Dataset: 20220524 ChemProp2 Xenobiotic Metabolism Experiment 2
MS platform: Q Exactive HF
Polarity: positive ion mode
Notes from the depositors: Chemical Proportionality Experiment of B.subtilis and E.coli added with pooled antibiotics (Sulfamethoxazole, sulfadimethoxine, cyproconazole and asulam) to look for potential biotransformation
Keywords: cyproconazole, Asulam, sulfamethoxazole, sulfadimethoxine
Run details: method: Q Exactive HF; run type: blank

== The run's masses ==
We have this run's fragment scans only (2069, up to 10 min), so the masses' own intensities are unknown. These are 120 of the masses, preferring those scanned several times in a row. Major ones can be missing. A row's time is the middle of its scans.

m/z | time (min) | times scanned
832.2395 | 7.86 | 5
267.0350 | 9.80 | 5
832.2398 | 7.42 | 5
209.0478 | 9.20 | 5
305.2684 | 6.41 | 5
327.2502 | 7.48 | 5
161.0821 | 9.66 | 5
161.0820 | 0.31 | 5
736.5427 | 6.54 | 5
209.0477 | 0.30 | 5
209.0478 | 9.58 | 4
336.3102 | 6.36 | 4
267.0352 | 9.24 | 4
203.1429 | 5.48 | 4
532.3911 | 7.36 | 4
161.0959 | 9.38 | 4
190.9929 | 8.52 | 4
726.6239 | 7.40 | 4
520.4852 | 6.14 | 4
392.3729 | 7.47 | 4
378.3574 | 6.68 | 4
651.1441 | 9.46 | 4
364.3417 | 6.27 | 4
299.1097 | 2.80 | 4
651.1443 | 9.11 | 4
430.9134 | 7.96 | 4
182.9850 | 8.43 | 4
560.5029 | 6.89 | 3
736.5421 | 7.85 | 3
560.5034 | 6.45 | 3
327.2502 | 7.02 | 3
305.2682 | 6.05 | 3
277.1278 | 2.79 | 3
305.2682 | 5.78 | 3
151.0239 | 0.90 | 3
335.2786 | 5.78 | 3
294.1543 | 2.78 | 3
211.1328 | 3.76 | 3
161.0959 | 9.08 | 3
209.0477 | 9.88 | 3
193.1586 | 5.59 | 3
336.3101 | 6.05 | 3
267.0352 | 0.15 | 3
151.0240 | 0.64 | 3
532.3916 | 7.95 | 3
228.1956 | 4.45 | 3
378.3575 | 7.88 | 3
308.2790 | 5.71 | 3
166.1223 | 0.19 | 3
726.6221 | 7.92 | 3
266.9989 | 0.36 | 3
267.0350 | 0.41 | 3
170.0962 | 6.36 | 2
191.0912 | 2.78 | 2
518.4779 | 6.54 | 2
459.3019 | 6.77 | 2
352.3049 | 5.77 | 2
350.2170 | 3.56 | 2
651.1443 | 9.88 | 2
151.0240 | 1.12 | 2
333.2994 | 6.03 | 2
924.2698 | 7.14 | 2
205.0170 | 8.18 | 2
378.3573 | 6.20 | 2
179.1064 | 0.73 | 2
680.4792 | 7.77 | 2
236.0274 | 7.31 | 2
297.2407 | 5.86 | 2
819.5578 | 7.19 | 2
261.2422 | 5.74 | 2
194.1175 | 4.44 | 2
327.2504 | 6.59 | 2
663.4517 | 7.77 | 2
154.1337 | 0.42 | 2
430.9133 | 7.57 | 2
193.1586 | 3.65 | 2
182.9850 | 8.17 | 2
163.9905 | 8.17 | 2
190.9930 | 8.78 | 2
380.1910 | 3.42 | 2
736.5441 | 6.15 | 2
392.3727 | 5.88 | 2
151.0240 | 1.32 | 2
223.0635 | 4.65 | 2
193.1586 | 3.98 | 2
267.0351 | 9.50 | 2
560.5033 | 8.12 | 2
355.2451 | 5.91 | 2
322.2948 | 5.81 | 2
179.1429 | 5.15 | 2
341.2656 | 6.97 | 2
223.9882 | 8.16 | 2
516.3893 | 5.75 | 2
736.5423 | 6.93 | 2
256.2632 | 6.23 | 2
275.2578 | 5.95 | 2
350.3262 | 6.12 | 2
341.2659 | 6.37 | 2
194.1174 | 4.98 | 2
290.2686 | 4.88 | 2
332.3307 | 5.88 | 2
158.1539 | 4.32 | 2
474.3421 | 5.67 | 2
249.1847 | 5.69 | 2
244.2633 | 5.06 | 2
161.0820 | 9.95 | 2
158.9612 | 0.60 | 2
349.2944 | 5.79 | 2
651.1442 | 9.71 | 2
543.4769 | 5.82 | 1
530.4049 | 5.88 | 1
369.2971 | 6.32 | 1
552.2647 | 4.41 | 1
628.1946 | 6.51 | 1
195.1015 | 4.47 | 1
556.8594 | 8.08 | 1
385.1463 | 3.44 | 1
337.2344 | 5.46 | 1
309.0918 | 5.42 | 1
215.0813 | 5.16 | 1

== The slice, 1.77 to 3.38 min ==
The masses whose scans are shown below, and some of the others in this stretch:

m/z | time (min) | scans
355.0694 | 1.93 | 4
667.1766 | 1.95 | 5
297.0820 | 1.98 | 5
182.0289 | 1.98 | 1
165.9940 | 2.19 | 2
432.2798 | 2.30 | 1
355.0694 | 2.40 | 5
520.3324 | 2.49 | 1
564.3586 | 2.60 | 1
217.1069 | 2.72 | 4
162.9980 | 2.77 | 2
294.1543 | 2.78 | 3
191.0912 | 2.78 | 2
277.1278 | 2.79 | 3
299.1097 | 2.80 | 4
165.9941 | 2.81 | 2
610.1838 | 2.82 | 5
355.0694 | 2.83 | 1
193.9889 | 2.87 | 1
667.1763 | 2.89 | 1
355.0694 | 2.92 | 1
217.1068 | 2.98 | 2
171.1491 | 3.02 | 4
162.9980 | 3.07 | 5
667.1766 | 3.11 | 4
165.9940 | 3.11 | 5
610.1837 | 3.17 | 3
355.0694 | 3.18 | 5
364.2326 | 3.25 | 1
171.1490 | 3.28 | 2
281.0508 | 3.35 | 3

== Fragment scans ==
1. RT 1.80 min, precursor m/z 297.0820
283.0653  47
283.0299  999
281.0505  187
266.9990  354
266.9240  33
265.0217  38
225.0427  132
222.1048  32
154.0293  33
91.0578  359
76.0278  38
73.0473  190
Reads as iron adduct ion (FeC10H25O4S+). (p = 0.68)

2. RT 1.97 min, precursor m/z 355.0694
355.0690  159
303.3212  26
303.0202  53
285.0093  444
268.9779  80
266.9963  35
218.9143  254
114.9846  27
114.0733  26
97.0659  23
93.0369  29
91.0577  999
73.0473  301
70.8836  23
Likely siloxane background ion. (p = 0.95)

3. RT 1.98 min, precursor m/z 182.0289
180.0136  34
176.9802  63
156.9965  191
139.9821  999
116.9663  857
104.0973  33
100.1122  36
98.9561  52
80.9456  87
Likely inorganic or metal-containing ion. (p = 0.80)

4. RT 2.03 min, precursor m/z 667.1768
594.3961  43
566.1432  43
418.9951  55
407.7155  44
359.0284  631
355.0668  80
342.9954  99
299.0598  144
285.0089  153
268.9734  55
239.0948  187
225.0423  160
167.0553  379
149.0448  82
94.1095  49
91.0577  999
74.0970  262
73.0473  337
Likely siloxane background ion. (p = 0.95)

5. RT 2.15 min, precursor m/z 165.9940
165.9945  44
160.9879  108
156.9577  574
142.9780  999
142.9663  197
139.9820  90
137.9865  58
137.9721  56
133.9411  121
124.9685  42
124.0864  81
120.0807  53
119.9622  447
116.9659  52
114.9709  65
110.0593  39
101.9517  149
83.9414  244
Likely inorganic or metal-containing ion. (p = 0.80)

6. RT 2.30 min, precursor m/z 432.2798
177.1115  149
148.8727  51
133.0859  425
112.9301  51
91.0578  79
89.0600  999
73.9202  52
Likely Nonaethylene glycol, OCCOCCOCCOCCOCCOCCOCCOCCOCCO (C18H38O10, [M+NH4]+). (p = 0.85).
Ranked candidates for C18H38O10 [M+NH4]+: Nonaethylene glycol, OCCOCCOCCOCCOCCOCCOCCOCCOCCO, p=85%; none of these, p=15%
Annotated peaks: 177.1115 C8H17O4+ (*CCOCCOCCOCCO); 133.0859 C6H13O3+ (*CCOCCOCCO); 89.0600 C4H9O2+ (*CCOCCO)

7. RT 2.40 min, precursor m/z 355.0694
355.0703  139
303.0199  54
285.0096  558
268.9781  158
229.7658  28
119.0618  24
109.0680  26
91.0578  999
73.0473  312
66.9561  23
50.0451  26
Likely siloxane background ion. (p = 0.95)

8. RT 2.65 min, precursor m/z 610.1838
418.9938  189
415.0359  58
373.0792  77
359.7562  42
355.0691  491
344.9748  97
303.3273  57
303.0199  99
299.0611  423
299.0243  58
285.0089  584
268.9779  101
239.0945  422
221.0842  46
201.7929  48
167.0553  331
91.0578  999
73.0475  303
Likely siloxane background ion. (p = 0.95)

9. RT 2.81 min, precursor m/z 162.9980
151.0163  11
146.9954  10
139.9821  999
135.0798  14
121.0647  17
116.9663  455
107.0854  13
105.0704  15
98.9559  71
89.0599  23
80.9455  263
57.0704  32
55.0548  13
Likely inorganic or metal-containing ion. (p = 0.80)

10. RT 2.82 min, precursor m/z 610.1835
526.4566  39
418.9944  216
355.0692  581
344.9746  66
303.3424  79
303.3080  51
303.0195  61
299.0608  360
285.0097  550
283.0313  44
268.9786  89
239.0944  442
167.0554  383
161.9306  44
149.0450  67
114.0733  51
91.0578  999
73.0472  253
Likely siloxane background ion. (p = 0.95)

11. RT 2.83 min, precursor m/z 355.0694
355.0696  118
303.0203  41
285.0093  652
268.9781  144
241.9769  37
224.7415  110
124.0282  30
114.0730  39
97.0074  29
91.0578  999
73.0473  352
Likely siloxane background ion. (p = 0.95)

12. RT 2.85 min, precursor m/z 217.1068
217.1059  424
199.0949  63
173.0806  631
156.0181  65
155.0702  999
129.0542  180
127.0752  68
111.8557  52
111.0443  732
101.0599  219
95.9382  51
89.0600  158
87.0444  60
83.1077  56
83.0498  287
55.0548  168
Tentatively Lactone G (AA-DEG), O=C1CCCCC(=O)OCCOCCO1 (C10H16O5, [M+H]+). (p = 0.61).
Ranked candidates for C10H16O5 [M+H]+: Lactone G (AA-DEG), O=C1CCCCC(=O)OCCOCCO1, p=61%; none of these, p=39%
Annotated peaks: 217.1059 C10H17O5+ precursor; 173.0806 C8H13O4+ (C2H4O lost); 155.0702 C8H11O3+ (C2H6O2 lost); 129.0542 C6H9O3+ (C4H8O2 lost); 127.0752 C7H11O2+ (C3H6O3 lost); 111.0443 C6H7O2+; 101.0599 C5H9O2+; 89.0600 C4H9O2+; 87.0444 C4H7O2+; 83.0498 C5H7O+; 55.0548 C4H7+

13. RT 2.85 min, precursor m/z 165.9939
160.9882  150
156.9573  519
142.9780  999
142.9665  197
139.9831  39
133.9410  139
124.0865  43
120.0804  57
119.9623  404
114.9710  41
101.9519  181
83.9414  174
Likely inorganic or metal-containing ion. (p = 0.80)

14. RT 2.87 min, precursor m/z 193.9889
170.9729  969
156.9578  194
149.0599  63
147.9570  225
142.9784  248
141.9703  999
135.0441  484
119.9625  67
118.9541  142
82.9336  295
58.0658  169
Likely inorganic or metal-containing ion. (p = 0.80)

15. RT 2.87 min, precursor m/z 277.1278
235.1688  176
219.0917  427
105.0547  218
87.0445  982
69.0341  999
Likely 3R-[3R-(3R-Hydroxybutyryloxy)-butyryloxy)buteric acid, CC(O)CC(=O)OC(C)CC(=O)OC(C)CC(=O)O (C12H20O7, [M+H]+). (p = 0.70).
Ranked candidates for C12H20O7 [M+H]+: 3R-[3R-(3R-Hydroxybutyryloxy)-butyryloxy)buteric acid, CC(O)CC(=O)OC(C)CC(=O)OC(C)CC(=O)O, p=70%; none of these, p=30%
Annotated peaks: 105.0547 C4H9O3+; 87.0445 C4H7O2+; 69.0341 C4H5O+

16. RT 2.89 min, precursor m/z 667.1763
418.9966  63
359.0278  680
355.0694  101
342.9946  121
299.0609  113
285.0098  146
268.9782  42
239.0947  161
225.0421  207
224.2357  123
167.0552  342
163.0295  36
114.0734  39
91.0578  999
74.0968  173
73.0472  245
Likely siloxane background ion. (p = 0.95)

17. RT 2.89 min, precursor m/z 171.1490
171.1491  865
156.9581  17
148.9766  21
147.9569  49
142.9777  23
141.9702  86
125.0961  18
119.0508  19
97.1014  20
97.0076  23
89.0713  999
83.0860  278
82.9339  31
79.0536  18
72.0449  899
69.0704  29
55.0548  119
C9H19N2O+; most likely C9H18N2O as [M+H]+. No structure assigned. (p = 0.89).
Ranked candidates for C9H18N2O [M+H]+: 3-Cyclohexyl-1,1-dimethylurea, CN(C)C(=O)NC1CCCCC1, p=28%; none of these, p=72%
Annotated peaks: 171.1491 C9H19N2O+ precursor; 89.0713 C3H9N2O+ (C6H10 lost); 83.0860 C6H11+ (C3H8N2O lost); 72.0449 C3H6NO+ (C6H13N lost); 55.0548 C4H7+

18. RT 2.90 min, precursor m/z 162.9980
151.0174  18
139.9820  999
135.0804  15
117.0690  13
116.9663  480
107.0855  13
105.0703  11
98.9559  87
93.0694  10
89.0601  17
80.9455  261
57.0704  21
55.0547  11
Likely inorganic or metal-containing ion. (p = 0.80)

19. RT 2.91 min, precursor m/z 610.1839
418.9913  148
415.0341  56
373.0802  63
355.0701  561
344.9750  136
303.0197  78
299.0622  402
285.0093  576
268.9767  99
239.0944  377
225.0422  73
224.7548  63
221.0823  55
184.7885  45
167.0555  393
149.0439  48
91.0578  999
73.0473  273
Likely siloxane background ion. (p = 0.95)

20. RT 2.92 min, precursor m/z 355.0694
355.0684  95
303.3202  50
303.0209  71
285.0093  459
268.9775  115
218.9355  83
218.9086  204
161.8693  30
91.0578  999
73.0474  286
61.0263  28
Likely siloxane background ion. (p = 0.95)

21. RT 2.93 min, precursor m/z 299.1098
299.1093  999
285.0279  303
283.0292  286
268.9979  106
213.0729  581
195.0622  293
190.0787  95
Comes out with scan 15, and the two masses fit one molecule, C12H20O7, as [M+H]+ there and [M+Na]+ here. Tentatively 3R-[3R-(3R-Hydroxybutyryloxy)-butyryloxy)buteric acid, CC(O)CC(=O)OC(C)CC(=O)OC(C)CC(=O)O (C12H20O7, [M+Na]+). (p = 0.54).
Ranked candidates for C12H20O7 [M+Na]+: 3R-[3R-(3R-Hydroxybutyryloxy)-butyryloxy)buteric acid, CC(O)CC(=O)OC(C)CC(=O)OC(C)CC(=O)O, p=54%; none of these, p=46%
Annotated peaks: 299.1093 C12H20NaO7+ precursor; 213.0729 C8H14NaO5+ (C4H6O2 lost); 195.0622 C8H12NaO4+

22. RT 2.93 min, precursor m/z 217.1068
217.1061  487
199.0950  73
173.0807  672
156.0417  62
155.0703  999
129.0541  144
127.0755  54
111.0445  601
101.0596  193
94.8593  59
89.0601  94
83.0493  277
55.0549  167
Tentatively Lactone G (AA-DEG), O=C1CCCCC(=O)OCCOCCO1 (C10H16O5, [M+H]+). (p = 0.61).
Ranked candidates for C10H16O5 [M+H]+: Lactone G (AA-DEG), O=C1CCCCC(=O)OCCOCCO1, p=61%; none of these, p=39%
Annotated peaks: 217.1061 C10H17O5+ precursor; 173.0807 C8H13O4+ (C2H4O lost); 155.0703 C8H11O3+ (C2H6O2 lost); 129.0541 C6H9O3+ (C4H8O2 lost); 127.0755 C7H11O2+ (C3H6O3 lost); 111.0445 C6H7O2+; 101.0596 C5H9O2+; 89.0601 C4H9O2+; 83.0493 C5H7O+; 55.0549 C4H7+

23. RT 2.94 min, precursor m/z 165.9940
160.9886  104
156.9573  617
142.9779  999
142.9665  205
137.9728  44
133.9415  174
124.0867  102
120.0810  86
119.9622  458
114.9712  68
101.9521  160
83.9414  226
Likely inorganic or metal-containing ion. (p = 0.80)

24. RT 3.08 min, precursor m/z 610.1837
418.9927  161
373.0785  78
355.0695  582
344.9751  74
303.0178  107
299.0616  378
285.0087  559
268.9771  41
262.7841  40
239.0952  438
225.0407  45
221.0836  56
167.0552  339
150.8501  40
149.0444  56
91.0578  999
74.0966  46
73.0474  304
Likely siloxane background ion. (p = 0.95)

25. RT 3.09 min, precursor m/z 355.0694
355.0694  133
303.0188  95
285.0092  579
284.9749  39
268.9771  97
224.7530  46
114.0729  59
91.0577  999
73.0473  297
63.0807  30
Likely siloxane background ion. (p = 0.95)

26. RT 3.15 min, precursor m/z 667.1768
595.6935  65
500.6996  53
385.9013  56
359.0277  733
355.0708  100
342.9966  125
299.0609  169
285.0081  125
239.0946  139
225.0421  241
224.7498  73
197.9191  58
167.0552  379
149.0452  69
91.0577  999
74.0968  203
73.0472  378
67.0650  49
Likely siloxane background ion. (p = 0.95)

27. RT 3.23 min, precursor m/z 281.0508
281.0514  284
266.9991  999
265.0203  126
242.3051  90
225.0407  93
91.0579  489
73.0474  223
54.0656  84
Likely siloxane background ion. (p = 0.95)

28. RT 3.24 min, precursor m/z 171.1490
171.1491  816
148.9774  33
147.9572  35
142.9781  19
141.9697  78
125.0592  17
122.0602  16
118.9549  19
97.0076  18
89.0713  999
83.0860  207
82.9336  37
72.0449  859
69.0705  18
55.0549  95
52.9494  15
C9H19N2O+; most likely C9H18N2O as [M+H]+. No structure assigned. (p = 0.90).
Ranked candidates for C9H18N2O [M+H]+: 3-Cyclohexyl-1,1-dimethylurea, CN(C)C(=O)NC1CCCCC1, p=28%; none of these, p=72%
Annotated peaks: 171.1491 C9H19N2O+ precursor; 89.0713 C3H9N2O+ (C6H10 lost); 83.0860 C6H11+ (C3H8N2O lost); 72.0449 C3H6NO+ (C6H13N lost); 55.0549 C4H7+

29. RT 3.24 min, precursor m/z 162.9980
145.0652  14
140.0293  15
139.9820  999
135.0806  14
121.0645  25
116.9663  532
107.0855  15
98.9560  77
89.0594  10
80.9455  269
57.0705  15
Likely inorganic or metal-containing ion. (p = 0.80)

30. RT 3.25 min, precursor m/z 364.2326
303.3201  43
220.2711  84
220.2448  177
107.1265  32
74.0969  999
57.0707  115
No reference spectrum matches. Tentative formulas, best first: C17H34NO7+ 0.23. Low-mass fragments fit 74.0969 C4H12N+.

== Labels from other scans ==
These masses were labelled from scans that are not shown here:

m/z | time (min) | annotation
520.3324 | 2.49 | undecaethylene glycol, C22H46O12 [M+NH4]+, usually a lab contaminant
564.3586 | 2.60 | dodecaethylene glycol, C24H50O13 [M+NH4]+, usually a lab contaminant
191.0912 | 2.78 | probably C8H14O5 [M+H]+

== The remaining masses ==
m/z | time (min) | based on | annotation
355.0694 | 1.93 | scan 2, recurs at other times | probably a siloxane background ion (perhaps background, or a peak's tail)
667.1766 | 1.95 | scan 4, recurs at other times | probably a siloxane background ion (perhaps background, or a peak's tail)
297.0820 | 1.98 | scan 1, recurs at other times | probably an iron adduct ion (perhaps background, or a peak's tail)
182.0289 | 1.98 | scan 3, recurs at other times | probably an inorganic or metal-containing ion (perhaps background, or a peak's tail)
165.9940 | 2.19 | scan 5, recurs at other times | probably an inorganic or metal-containing ion (perhaps background, or a peak's tail)
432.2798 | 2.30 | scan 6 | likely Nonaethylene glycol, C18H38O10 [M+NH4]+, usually a lab contaminant
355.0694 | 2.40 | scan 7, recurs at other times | probably a siloxane background ion (perhaps background, or a peak's tail)
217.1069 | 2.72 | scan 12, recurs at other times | tentatively Lactone G (AA-DEG), C10H16O5 [M+H]+, usually a lab contaminant (perhaps background, or a peak's tail)
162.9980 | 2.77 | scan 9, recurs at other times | probably an inorganic or metal-containing ion (perhaps background, or a peak's tail)
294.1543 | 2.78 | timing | probably [M+NH4]+ of the molecule that gives 277.1278 (C12H20O7)
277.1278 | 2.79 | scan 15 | likely 3R-[3R-(3R-Hydroxybutyryloxy)-butyryloxy)buteric acid, C12H20O7 [M+H]+
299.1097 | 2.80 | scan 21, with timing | probably [M+Na]+ of the molecule that gives 277.1278 (C12H20O7)
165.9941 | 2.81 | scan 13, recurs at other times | probably an inorganic or metal-containing ion (perhaps background, or a peak's tail)
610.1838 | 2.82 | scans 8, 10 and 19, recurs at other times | probably a siloxane background ion (perhaps background, or a peak's tail)
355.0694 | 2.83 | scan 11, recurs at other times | probably a siloxane background ion (perhaps background, or a peak's tail)
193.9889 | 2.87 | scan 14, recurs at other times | probably an inorganic or metal-containing ion (perhaps background, or a peak's tail)
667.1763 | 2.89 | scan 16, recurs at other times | probably a siloxane background ion (perhaps background, or a peak's tail)
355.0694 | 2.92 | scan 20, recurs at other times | probably a siloxane background ion (perhaps background, or a peak's tail)
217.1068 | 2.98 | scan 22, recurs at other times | tentatively Lactone G (AA-DEG), C10H16O5 [M+H]+, usually a lab contaminant (perhaps background, or a peak's tail)
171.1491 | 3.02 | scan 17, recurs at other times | probably C9H18N2O [M+H]+ (perhaps background, or a peak's tail)
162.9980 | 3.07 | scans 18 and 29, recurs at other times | probably an inorganic or metal-containing ion (perhaps background, or a peak's tail)
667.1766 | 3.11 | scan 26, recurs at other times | probably a siloxane background ion (perhaps background, or a peak's tail)
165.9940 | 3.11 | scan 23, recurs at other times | probably an inorganic or metal-containing ion (perhaps background, or a peak's tail)
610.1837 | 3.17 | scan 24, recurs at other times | probably a siloxane background ion (perhaps background, or a peak's tail)
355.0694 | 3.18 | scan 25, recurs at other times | probably a siloxane background ion (perhaps background, or a peak's tail)
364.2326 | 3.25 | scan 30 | not assigned
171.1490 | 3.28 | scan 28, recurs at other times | probably C9H18N2O [M+H]+ (perhaps background, or a peak's tail)
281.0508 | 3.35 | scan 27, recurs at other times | probably a siloxane background ion (perhaps background, or a peak's tail)

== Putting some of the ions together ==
- At 2.79 min, 3 masses probably come from one molecule, likely 3R-[3R-(3R-Hydroxybutyryloxy)-butyryloxy)buteric acid (C12H20O7): 277.1278 [M+H]+, 299.1097 [M+Na]+ and 294.1543 [M+NH4]+.